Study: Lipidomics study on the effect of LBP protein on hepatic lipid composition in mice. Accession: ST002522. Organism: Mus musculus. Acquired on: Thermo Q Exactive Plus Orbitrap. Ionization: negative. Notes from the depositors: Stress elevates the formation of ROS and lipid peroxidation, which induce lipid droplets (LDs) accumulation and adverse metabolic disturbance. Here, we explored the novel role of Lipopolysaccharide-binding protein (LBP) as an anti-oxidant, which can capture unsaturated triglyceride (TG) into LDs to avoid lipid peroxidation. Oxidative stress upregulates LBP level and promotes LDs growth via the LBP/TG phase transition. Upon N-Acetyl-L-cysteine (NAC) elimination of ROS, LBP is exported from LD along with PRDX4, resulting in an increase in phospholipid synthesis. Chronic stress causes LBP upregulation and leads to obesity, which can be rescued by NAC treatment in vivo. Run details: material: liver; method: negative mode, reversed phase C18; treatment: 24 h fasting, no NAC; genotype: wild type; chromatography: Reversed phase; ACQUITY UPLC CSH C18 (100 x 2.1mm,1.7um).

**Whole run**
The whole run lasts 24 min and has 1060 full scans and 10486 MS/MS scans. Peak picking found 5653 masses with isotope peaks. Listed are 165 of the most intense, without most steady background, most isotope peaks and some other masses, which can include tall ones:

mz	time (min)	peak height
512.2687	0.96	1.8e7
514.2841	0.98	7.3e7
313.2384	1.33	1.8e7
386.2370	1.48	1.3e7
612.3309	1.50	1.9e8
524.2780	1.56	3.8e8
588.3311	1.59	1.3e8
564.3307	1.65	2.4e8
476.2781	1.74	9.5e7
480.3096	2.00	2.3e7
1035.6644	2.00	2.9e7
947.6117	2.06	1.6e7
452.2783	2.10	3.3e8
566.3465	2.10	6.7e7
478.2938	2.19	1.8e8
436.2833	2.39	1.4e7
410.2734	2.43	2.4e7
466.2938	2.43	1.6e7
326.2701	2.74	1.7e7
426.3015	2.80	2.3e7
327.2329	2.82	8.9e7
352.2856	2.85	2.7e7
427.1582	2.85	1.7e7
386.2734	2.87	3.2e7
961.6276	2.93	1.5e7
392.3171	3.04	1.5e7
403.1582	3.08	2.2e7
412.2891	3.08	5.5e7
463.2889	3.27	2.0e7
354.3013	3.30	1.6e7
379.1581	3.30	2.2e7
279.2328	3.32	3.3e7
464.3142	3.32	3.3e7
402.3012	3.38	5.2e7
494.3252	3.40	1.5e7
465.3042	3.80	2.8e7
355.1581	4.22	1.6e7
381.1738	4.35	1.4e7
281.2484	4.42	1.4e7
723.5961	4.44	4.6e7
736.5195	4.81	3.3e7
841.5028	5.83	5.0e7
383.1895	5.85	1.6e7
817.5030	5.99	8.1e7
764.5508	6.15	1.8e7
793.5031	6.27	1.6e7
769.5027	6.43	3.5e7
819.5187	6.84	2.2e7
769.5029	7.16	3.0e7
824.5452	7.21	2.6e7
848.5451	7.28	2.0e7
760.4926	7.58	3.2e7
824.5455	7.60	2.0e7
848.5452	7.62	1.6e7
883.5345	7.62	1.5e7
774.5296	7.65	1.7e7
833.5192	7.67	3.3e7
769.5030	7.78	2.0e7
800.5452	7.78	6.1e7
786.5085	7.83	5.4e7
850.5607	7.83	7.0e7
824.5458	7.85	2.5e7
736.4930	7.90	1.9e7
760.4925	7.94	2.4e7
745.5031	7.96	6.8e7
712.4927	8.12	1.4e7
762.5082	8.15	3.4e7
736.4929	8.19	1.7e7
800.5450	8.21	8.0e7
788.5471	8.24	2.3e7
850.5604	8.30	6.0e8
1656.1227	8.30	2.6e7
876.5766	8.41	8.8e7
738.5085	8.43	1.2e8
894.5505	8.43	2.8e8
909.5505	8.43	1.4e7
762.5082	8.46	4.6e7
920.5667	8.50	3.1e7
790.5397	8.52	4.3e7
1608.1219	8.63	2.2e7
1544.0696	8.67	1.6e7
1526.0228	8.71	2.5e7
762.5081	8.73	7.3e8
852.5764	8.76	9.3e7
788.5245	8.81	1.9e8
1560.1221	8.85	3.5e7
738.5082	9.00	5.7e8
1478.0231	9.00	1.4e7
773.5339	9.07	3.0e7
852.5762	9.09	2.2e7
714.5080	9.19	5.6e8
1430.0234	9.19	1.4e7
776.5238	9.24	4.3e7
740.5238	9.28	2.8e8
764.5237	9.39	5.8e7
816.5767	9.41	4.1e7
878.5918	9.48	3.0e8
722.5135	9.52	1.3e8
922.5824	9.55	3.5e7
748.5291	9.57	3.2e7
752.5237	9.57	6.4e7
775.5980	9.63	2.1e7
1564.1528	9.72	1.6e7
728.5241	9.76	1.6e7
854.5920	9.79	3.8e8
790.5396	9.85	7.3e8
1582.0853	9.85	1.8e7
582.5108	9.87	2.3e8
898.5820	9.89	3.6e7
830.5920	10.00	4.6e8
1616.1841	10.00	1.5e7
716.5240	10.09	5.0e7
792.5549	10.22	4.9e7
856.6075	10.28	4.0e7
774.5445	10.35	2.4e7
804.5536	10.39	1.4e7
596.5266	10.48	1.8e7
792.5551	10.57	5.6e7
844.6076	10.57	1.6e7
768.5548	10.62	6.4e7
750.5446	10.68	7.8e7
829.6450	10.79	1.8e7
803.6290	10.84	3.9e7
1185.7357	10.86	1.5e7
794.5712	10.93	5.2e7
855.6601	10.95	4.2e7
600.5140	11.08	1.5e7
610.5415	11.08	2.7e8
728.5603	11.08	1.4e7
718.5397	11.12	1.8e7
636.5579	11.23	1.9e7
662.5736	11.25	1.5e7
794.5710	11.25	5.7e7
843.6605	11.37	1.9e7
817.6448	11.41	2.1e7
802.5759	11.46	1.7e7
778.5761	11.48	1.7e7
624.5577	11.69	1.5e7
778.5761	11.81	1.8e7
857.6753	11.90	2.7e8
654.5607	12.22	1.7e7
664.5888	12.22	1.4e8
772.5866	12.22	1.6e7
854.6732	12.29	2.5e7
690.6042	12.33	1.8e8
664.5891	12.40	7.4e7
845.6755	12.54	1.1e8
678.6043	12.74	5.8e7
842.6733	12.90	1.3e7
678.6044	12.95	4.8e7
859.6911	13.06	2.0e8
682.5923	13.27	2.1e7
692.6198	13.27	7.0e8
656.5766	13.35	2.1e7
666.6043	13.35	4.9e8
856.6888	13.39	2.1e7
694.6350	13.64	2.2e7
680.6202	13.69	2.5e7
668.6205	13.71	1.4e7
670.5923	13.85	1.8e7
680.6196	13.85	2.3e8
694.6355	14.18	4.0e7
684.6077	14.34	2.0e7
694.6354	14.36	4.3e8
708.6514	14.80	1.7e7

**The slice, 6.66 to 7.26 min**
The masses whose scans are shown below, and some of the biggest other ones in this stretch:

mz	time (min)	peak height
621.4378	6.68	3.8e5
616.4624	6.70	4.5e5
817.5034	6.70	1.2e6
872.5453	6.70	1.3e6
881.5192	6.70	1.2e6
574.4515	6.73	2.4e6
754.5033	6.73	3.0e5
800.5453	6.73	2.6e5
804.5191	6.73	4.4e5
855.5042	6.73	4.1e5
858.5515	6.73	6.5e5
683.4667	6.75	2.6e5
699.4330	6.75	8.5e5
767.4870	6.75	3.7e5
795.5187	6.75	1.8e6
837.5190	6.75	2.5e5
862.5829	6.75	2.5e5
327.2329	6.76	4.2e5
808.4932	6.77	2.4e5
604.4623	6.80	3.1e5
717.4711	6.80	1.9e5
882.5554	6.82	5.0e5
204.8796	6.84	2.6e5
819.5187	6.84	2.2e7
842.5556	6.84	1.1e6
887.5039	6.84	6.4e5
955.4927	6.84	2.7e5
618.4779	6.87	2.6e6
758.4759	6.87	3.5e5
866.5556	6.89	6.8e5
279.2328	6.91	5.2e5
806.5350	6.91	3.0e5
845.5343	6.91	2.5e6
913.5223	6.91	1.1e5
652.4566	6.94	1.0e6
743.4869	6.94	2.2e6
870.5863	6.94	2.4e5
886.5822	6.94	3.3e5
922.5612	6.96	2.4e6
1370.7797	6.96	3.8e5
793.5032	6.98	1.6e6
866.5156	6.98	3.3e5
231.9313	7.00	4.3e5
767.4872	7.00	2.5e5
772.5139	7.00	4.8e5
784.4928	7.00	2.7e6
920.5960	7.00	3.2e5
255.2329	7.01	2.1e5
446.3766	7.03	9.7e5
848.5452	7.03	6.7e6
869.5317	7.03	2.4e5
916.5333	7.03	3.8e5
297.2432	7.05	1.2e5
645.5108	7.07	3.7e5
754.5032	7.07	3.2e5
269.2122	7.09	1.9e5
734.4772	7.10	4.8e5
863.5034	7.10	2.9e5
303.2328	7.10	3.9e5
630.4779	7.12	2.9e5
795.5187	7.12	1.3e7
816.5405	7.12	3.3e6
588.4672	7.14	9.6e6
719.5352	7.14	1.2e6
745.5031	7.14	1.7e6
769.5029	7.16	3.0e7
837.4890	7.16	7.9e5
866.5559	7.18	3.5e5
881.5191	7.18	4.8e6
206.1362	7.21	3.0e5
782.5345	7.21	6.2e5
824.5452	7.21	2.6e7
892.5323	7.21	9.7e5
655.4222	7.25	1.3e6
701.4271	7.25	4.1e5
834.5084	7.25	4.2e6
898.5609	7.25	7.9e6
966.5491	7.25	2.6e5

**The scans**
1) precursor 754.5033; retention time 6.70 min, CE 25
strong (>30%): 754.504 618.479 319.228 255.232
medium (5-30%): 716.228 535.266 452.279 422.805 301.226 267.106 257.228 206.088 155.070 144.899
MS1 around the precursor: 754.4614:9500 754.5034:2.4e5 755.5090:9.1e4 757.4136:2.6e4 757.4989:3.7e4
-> Likely formula C41H74NO9P ([M-H]-, ion C41H73NO9P-). Confidence 0.97. Class: Glycerophospholipids.
Peak formulas, by exact mass:
- 155.070: C8H11O3-
- 255.232: C16H31O2-
- 257.228: C19H29-
- 319.228: C20H31O3-
- 452.279: C21H43NO7P-
- 618.479: C38H67O4P-•
- 754.504: C41H73NO9P- precursor

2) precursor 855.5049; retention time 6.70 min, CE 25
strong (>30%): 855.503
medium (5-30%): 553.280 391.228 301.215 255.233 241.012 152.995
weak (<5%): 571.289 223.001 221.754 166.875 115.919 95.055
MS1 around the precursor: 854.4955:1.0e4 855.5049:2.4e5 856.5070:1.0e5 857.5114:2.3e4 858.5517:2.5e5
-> Composition C45H76O13P-; not identified further. Confidence 0.96. Class: Glycerophospholipids.
Peak formulas, by exact mass:
- 152.995: C3H6O5P-
- 223.001: C6H8O7P-
- 241.012: C6H10O8P-
- 255.233: C16H31O2-
- 391.228: C26H31O3-
- 571.289: C25H48O12P-
- 855.503: C45H76O13P- precursor

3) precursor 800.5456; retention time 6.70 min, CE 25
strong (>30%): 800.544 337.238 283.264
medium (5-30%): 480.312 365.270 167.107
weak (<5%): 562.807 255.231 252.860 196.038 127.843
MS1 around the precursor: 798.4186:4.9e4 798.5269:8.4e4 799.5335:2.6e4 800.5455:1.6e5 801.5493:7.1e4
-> Likely formula C43H80NO10P ([M-H]-, ion C43H79NO10P-). Confidence 0.94. Class: Glycerophospholipids.
Peak formulas, by exact mass:
- 167.107: C10H15O2-
- 196.038: C5H11NO5P-
- 283.264: C18H35O2-
- 337.238: C20H33O4-
- 365.270: C22H37O4-
- 800.544: C43H79NO10P- precursor

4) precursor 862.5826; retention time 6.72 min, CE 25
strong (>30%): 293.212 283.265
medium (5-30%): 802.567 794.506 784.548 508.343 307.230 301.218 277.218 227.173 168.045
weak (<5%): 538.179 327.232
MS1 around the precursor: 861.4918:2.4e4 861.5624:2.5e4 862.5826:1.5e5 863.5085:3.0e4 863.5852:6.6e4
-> A weak lead: PC 36:2;O2, C44H84NO10P, [M+HCOO]-. Confidence 0.51.
Peak formulas, by exact mass:
- 168.045: C11H6NO-
- 277.218: C18H29O2-
- 283.265: C18H35O2-
- 293.212: C18H29O3-
- 307.230: C22H29N-•
- 327.232: C22H31O2-
- 784.548: C43H79NO9P- (loss of C2H6O3)

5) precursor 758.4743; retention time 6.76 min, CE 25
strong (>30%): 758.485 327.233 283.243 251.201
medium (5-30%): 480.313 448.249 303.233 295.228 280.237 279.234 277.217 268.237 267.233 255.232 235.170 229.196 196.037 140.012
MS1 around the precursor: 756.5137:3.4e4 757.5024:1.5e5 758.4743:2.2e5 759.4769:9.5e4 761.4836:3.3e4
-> Lipid: PE 16:2_22:6 (C43H70NO8P, [M-H]-).
Peak formulas, by exact mass:
- 140.012: C2H7NO4P-
- 196.037: C5H11NO5P-
- 229.196: C17H25-
- 235.170: C15H23O2-
- 251.201: C16H27O2-
- 255.232: C16H31O2-
- 267.233: C17H31O2-
- 277.217: C18H29O2-
- 279.234: C18H31O2-
- 283.243: C21H31-
- 295.228: C18H31O3-
- 303.233: C20H31O2-
- 327.233: C22H31O2-
- 448.249: C28H34NO4-
- 758.485: C43H69NO8P- precursor

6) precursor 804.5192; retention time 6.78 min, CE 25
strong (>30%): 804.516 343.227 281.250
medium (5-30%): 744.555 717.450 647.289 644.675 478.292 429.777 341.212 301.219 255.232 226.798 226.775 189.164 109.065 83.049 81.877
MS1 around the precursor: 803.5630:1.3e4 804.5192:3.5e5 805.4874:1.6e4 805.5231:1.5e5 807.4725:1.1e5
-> Composition C45H75NO9P-; not identified further.

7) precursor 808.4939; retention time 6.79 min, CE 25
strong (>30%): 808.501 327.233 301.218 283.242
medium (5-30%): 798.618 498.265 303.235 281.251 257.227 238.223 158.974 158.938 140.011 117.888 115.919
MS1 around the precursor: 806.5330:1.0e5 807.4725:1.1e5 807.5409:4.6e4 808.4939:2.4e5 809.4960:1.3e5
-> Lipid: PE 20:5_22:6 (C47H72NO8P, [M-H]-).
Peak formulas, by exact mass:
- 140.011: C6H4O4-•
- 257.227: C19H29-
- 283.242: C21H31-
- 327.233: C22H31O2-
- 498.265: C32H36NO4-
- 808.501: C47H71NO8P- precursor

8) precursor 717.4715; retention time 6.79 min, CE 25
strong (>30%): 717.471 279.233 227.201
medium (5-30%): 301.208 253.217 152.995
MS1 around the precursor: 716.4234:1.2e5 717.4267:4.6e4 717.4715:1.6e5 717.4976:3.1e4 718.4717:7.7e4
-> Fragments are those of a phosphatidylglycerol (or its isomer BMP). Mass fits PG 32:2, C38H71O10P, as [M-H]-.
Peak formulas, by exact mass:
- 152.995: C3H6O5P-
- 227.201: C14H27O2-
- 253.217: C16H29O2-
- 279.233: C18H31O2-
- 717.471: C38H70O10P- precursor

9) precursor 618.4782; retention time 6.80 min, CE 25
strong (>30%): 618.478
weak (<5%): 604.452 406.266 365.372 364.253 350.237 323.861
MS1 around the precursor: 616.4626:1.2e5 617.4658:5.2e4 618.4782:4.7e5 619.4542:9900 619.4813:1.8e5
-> Likely formula C34H69NO6S ([M-H]-, ion C34H68NO6S-). Confidence 0.73. Class: Fatty Acyls. A better scan would help confirm this.
Ranked candidates for C34H69NO6S [M-H]-:
- 0.35 Sulfobacin A, CC(C)CCCCCCCCCCCC(O)CC(=O)NC(CS(=O)(=O)O)C(O)CCCCCCCCCCCC(C)C
- 0.65 none of these
Peak formulas, by exact mass:
- 350.237: C17H36NO4S-
- 364.253: C18H38NO4S-
- 618.478: C34H68NO6S- precursor

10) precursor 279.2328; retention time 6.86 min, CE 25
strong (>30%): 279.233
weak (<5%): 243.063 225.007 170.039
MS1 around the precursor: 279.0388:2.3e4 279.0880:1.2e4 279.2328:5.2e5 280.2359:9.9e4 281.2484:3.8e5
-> Tentative composition C18H31O2-.

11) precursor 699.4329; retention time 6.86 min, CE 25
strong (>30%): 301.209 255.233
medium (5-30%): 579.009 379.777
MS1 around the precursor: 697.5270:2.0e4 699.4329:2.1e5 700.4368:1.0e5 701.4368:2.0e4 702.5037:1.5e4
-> Tentative composition C37H63O12-. Confidence 0.88.
Peak formulas, by exact mass:
- 255.233: C16H31O2-

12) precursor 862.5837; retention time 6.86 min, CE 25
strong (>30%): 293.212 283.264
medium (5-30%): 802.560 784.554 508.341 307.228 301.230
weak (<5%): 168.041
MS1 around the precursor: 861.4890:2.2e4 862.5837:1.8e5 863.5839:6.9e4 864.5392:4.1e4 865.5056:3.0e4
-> A weak lead: PC 36:2;O2, C44H84NO10P, [M+HCOO]-. Confidence 0.52.
Peak formulas, by exact mass:
- 283.264: C18H35O2-
- 293.212: C18H29O3-
- 307.228: C19H31O3-
- 508.341: C25H51NO7P-
- 802.560: C43H81NO10P- (loss of C2H4O2)

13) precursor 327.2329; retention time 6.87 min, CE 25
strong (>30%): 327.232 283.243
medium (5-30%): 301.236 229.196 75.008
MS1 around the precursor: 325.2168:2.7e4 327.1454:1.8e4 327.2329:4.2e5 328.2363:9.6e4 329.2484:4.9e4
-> Tentative composition C22H31O2-. May be an in-source fragment. Confidence 0.87.
Peak formulas, by exact mass:
- 229.196: C17H25- (loss of C5H6O2)
- 283.243: C21H31- (loss of CO2)
- 327.232: C22H31O2- precursor

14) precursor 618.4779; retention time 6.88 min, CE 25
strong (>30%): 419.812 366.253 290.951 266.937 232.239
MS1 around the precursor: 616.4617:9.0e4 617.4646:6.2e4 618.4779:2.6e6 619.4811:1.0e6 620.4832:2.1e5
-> Tentative composition C34H68NO6S-. A better scan would help confirm this. Some main peaks are unassigned, so the spectrum may be mixed.

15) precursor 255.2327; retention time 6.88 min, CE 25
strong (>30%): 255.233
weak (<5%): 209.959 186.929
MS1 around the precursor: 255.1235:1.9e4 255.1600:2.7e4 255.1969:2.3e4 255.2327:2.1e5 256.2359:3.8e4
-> Tentative composition C16H31O2-. A better scan would help confirm this.

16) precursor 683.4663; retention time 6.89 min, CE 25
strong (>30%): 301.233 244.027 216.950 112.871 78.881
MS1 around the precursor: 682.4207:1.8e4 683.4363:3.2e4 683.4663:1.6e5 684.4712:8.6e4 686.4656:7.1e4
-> Tentative composition C38H68O8P-. Another ion of the same compound would help confirm this. Some main peaks are unassigned, so the spectrum may be mixed.

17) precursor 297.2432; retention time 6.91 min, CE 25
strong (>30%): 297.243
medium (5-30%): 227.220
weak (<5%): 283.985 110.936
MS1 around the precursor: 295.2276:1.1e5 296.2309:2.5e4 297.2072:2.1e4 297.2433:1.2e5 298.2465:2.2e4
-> Tentative composition C18H33O3-.

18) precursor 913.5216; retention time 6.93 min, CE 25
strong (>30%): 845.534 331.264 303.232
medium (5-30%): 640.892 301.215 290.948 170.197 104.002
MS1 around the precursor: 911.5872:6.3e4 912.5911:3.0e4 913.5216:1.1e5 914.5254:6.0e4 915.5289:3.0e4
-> Tentative composition C49H79NaO12P-. Another ion of the same compound would help confirm this. Confidence 0.59.
Peak formulas, by exact mass:
- 301.215: C18H30NaO2-
- 303.232: C20H31O2-
- 331.264: C22H35O2-
- 845.534: C48H78O10P- (loss of CHNaO2)

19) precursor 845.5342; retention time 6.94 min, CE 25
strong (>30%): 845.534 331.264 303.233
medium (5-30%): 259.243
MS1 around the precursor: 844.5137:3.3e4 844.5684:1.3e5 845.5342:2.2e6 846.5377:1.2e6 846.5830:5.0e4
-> phosphatidylglycerol (or its isomer BMP); PG 20:4_22:4; C48H79O10P; [M-H]-.
Peak formulas, by exact mass:
- 259.243: C19H31-
- 303.233: C20H31O2-
- 331.264: C22H35O2-
- 845.534: C48H78O10P- precursor

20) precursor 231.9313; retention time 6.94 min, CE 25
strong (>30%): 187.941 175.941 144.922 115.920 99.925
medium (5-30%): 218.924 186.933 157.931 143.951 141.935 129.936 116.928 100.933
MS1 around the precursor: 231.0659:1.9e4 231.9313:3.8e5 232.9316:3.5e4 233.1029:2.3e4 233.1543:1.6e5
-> Likely inorganic or metal-containing ion. Confidence 0.80.

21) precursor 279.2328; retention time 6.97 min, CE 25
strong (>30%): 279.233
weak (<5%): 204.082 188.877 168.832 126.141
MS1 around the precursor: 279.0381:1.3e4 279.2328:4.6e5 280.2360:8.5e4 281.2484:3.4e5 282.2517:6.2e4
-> Tentative composition C18H31O2-. May be an in-source fragment.

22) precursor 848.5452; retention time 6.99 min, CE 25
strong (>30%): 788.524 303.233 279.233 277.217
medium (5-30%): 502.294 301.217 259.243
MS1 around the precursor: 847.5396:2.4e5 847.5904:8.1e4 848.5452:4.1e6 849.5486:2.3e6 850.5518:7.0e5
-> [M+HCOO]- of PC 18:3_20:4, C46H78NO8P (rule-based lipid annotation).
Peak formulas, by exact mass:
- 259.243: C19H31-
- 277.217: C18H29O2-
- 279.233: C18H31O2-
- 301.217: C20H29O2-
- 303.233: C20H31O2-
- 502.294: C25H45NO7P-
- 788.524: C45H75NO8P- (loss of C2H4O2)

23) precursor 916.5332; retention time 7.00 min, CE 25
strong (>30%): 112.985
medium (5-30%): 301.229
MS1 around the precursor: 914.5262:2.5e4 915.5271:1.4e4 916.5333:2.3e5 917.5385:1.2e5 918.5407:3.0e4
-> Appears at about the same time as scan 22, and together they fit one molecule, C46H78NO8P, as [M+HCOO]- there and [M+HCOO+HCOONa]- here. That would make the ion C48H80NNaO12P-.
Peak formulas, by exact mass:
- 112.985: C2H2NaO4-

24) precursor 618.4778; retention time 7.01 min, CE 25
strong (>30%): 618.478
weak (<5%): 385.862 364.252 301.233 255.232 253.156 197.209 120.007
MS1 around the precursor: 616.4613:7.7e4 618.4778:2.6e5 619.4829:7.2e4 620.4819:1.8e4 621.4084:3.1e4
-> Tentative composition C34H68NO6S-. A better scan would help confirm this.

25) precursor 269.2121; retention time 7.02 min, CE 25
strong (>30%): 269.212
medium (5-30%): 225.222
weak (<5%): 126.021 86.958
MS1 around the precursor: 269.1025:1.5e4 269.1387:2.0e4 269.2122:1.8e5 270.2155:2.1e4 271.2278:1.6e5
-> Tentative composition C16H29O3-. Confidence 0.88.
Peak formulas, by exact mass:
- 225.222: C15H29O- (loss of CO2)
- 269.212: C16H29O3- precursor

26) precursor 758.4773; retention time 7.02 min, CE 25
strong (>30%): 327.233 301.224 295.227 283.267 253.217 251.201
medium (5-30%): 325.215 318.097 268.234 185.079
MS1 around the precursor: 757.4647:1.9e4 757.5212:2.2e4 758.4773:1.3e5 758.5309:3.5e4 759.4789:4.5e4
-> Tentative composition C43H69NO8P-.

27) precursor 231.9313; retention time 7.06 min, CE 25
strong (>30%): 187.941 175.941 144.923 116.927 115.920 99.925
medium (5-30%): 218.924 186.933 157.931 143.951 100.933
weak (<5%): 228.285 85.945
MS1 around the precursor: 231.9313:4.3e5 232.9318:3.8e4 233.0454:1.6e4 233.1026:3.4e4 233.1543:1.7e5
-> Likely inorganic or metal-containing ion. Confidence 0.80.

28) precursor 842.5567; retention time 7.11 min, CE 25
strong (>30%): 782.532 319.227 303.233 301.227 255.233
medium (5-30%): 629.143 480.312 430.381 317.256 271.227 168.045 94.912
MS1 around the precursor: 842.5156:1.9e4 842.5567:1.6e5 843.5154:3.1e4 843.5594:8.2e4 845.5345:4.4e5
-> Probably PC 36:4;O, C44H80NO9P, as [M+HCOO]-. Confidence 0.90.
Peak formulas, by exact mass:
- 168.045: C11H6NO-
- 255.233: C16H31O2-
- 271.227: C16H31O3-
- 303.233: C20H31O2-
- 319.227: C20H31O3-
- 782.532: C43H77NO9P- (loss of C2H4O2)

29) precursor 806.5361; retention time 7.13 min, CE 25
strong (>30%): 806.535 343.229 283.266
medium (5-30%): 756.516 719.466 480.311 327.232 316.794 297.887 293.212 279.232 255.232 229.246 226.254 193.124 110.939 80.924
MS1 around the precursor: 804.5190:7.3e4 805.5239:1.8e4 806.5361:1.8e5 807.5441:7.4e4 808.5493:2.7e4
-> Tentative composition C45H77NO9P-.

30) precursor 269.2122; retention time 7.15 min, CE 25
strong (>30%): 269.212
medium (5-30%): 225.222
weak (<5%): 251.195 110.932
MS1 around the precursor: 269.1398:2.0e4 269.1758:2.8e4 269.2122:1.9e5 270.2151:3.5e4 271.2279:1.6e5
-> Composition C16H29O3-; not identified further. A better scan would help confirm this.

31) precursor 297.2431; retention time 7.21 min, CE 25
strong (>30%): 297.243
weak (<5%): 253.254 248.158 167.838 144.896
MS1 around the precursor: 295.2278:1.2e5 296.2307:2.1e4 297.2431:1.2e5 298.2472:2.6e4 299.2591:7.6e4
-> Tentative composition C18H33O3-.

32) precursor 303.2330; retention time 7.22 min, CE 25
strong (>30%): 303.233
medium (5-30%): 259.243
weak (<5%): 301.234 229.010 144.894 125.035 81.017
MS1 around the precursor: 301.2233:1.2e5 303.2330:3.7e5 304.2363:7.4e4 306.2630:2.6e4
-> Composition C20H31O2-; not identified further. May be an in-source fragment.

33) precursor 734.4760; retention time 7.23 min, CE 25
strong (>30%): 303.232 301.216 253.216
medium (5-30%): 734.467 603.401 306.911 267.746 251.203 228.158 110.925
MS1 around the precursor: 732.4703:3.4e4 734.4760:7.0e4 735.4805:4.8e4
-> Likely formula C41H70NO8P ([M-H]-, ion C41H69NO8P-). Confidence 0.89. Class: Glycerophospholipids.
Peak formulas, by exact mass:
- 253.216: C16H29O2-
- 301.216: C20H29O2-
- 303.232: C20H31O2-
- 734.467: C41H69NO8P- precursor

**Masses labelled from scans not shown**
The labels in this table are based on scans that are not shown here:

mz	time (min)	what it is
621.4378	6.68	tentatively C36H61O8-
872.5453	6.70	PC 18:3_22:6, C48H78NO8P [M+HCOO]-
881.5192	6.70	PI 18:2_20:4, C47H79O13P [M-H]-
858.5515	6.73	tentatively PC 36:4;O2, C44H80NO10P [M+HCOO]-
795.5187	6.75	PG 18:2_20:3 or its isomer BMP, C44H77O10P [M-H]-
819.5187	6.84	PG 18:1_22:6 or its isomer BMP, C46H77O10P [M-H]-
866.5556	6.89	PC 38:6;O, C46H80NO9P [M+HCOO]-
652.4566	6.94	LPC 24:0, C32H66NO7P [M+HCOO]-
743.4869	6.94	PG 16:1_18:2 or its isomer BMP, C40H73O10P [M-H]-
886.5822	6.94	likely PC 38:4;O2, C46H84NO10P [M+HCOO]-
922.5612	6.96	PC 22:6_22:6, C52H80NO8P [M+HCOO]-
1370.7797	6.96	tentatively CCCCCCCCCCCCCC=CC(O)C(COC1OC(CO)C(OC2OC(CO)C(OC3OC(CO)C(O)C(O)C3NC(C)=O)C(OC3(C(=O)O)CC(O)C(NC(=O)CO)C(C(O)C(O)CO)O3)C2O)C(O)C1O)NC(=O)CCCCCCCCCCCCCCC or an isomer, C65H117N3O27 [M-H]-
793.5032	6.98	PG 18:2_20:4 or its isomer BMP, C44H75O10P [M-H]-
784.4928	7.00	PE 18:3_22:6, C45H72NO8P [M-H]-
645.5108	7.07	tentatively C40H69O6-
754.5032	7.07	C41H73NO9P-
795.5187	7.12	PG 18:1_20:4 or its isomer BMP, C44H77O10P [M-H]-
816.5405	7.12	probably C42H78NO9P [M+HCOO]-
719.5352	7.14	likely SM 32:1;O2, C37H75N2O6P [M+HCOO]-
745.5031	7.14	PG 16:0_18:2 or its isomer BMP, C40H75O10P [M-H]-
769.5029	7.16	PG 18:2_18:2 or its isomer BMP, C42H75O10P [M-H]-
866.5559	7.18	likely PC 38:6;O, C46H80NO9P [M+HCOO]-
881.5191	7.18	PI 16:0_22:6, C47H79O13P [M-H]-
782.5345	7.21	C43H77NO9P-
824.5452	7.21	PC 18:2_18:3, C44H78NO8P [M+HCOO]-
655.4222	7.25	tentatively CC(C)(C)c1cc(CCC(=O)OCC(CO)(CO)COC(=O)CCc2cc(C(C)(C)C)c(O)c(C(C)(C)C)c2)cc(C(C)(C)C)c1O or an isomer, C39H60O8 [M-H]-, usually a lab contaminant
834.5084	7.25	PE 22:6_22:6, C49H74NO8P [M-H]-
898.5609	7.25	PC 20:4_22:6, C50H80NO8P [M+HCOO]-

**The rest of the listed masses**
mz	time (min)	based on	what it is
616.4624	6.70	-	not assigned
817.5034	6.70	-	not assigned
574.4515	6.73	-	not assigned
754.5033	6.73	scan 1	probably C41H74NO9P [M-H]-
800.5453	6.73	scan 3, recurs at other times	probably C43H80NO10P [M-H]- (perhaps background, or a peak's tail)
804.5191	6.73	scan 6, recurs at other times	probably C45H75NO9P- (perhaps background, or a peak's tail)
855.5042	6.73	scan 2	C45H76O13P-
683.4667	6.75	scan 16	tentatively C38H68O8P- (the spectrum may be mixed)
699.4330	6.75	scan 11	tentatively C37H63O12-
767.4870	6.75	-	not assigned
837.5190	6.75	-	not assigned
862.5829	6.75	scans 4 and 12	tentatively PC 36:2;O2, C44H84NO10P [M+HCOO]-
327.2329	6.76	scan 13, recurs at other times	tentatively C22H31O2- (perhaps background, or a peak's tail)
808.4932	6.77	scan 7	PE 20:5_22:6, C47H72NO8P [M-H]-
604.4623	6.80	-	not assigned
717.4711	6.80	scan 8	PG 32:2 or its isomer BMP, C38H71O10P [M-H]-
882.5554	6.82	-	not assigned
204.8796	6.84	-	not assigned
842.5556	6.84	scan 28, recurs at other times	likely PC 36:4;O, C44H80NO9P [M+HCOO]- (perhaps background, or a peak's tail)
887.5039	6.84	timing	probably [M-H+HCOONa]- of the molecule that gives 819.5187 (PG 18:1_22:6 or its isomer BMP)
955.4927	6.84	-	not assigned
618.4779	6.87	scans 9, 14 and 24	probably C34H69NO6S [M-H]-
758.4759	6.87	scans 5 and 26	PE 16:2_22:6, C43H70NO8P [M-H]-
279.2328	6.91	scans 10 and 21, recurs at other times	tentatively C18H31O2- (perhaps background, or a peak's tail)
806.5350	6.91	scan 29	tentatively C45H77NO9P-
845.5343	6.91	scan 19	PG 20:4_22:4 or its isomer BMP, C48H79O10P [M-H]-
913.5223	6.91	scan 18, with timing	probably [M-H+HCOONa]- of the molecule that gives 845.5343 (PG 20:4_22:4 or its isomer BMP)
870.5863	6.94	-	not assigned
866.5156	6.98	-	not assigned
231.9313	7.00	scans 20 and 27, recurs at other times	probably an inorganic or metal-containing ion (perhaps background, or a peak's tail)
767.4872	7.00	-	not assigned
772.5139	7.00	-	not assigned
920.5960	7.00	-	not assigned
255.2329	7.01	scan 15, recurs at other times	tentatively C16H31O2- (perhaps background, or a peak's tail)
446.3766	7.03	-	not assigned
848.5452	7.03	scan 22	PC 18:3_20:4, C46H78NO8P [M+HCOO]-
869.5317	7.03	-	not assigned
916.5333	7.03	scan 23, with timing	probably [M+HCOO+HCOONa]- of the molecule that gives 848.5452 (PC 18:3_20:4)
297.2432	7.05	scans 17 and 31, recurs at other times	tentatively C18H33O3- (perhaps background, or a peak's tail)
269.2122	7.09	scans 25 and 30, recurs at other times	tentatively C16H29O3- (perhaps background, or a peak's tail)
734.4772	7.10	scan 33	probably C41H70NO8P [M-H]-
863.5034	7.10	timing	probably [M-H+HCOONa]- of the molecule that gives 795.5187 (PG 18:1_20:4 or its isomer BMP)
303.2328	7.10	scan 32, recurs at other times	probably C20H31O2- (perhaps background, or a peak's tail)
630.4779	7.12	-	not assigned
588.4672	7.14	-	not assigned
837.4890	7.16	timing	probably [M-H+HCOONa]- of the molecule that gives 769.5029 (PG 18:2_18:2 or its isomer BMP)
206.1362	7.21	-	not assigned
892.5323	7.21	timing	probably [M+HCOO+HCOONa]- of the molecule that gives 824.5452 (PC 18:2_18:3)
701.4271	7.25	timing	probably [M+HCOO]- of the molecule that gives 655.4222 (C39H60O8), usually a lab contaminant
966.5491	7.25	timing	probably [M+HCOO+HCOONa]- of the molecule that gives 898.5609 (PC 20:4_22:6)

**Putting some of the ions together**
- At 6.84 min, 2 masses probably come from one molecule, PG 18:1_22:6 or its isomer BMP (C46H77O10P): 819.5187 [M-H]- and 887.5039 [M-H+HCOONa]-.
- At 6.91 min, 2 masses probably come from one molecule, PG 20:4_22:4 or its isomer BMP (C48H79O10P): 845.5343 [M-H]- and 913.5223 [M-H+HCOONa]-.
- At 7.03 min, 2 masses probably come from one molecule, PC 18:3_20:4 (C46H78NO8P): 848.5452 [M+HCOO]- and 916.5333 [M+HCOO+HCOONa]-.
- At 7.12 min, 2 masses probably come from one molecule, PG 18:1_20:4 or its isomer BMP (C44H77O10P): 795.5187 [M-H]- and 863.5034 [M-H+HCOONa]-.
- At 7.16 min, 2 masses probably come from one molecule, PG 18:2_18:2 or its isomer BMP (C42H75O10P): 769.5029 [M-H]- and 837.4890 [M-H+HCOONa]-.
- At 7.21 min, 2 masses probably come from one molecule, PC 18:2_18:3 (C44H78NO8P): 824.5452 [M+HCOO]- and 892.5323 [M+HCOO+HCOONa]-.
- At 7.25 min, 2 masses probably come from one molecule, PC 20:4_22:6 (C50H80NO8P): 898.5609 [M+HCOO]- and 966.5491 [M+HCOO+HCOONa]-.
- At 7.25 min, 2 masses probably come from one molecule, tentatively CC(C)(C)c1cc(CCC(=O)OCC(CO)(CO)COC(=O)CCc2cc(C(C)(C)C)c(O)c(C(C)(C)C)c2)cc(C(C)(C)C)c1O or an isomer (C39H60O8), usually a lab contaminant: 655.4222 [M-H]- and 701.4271 [M+HCOO]-.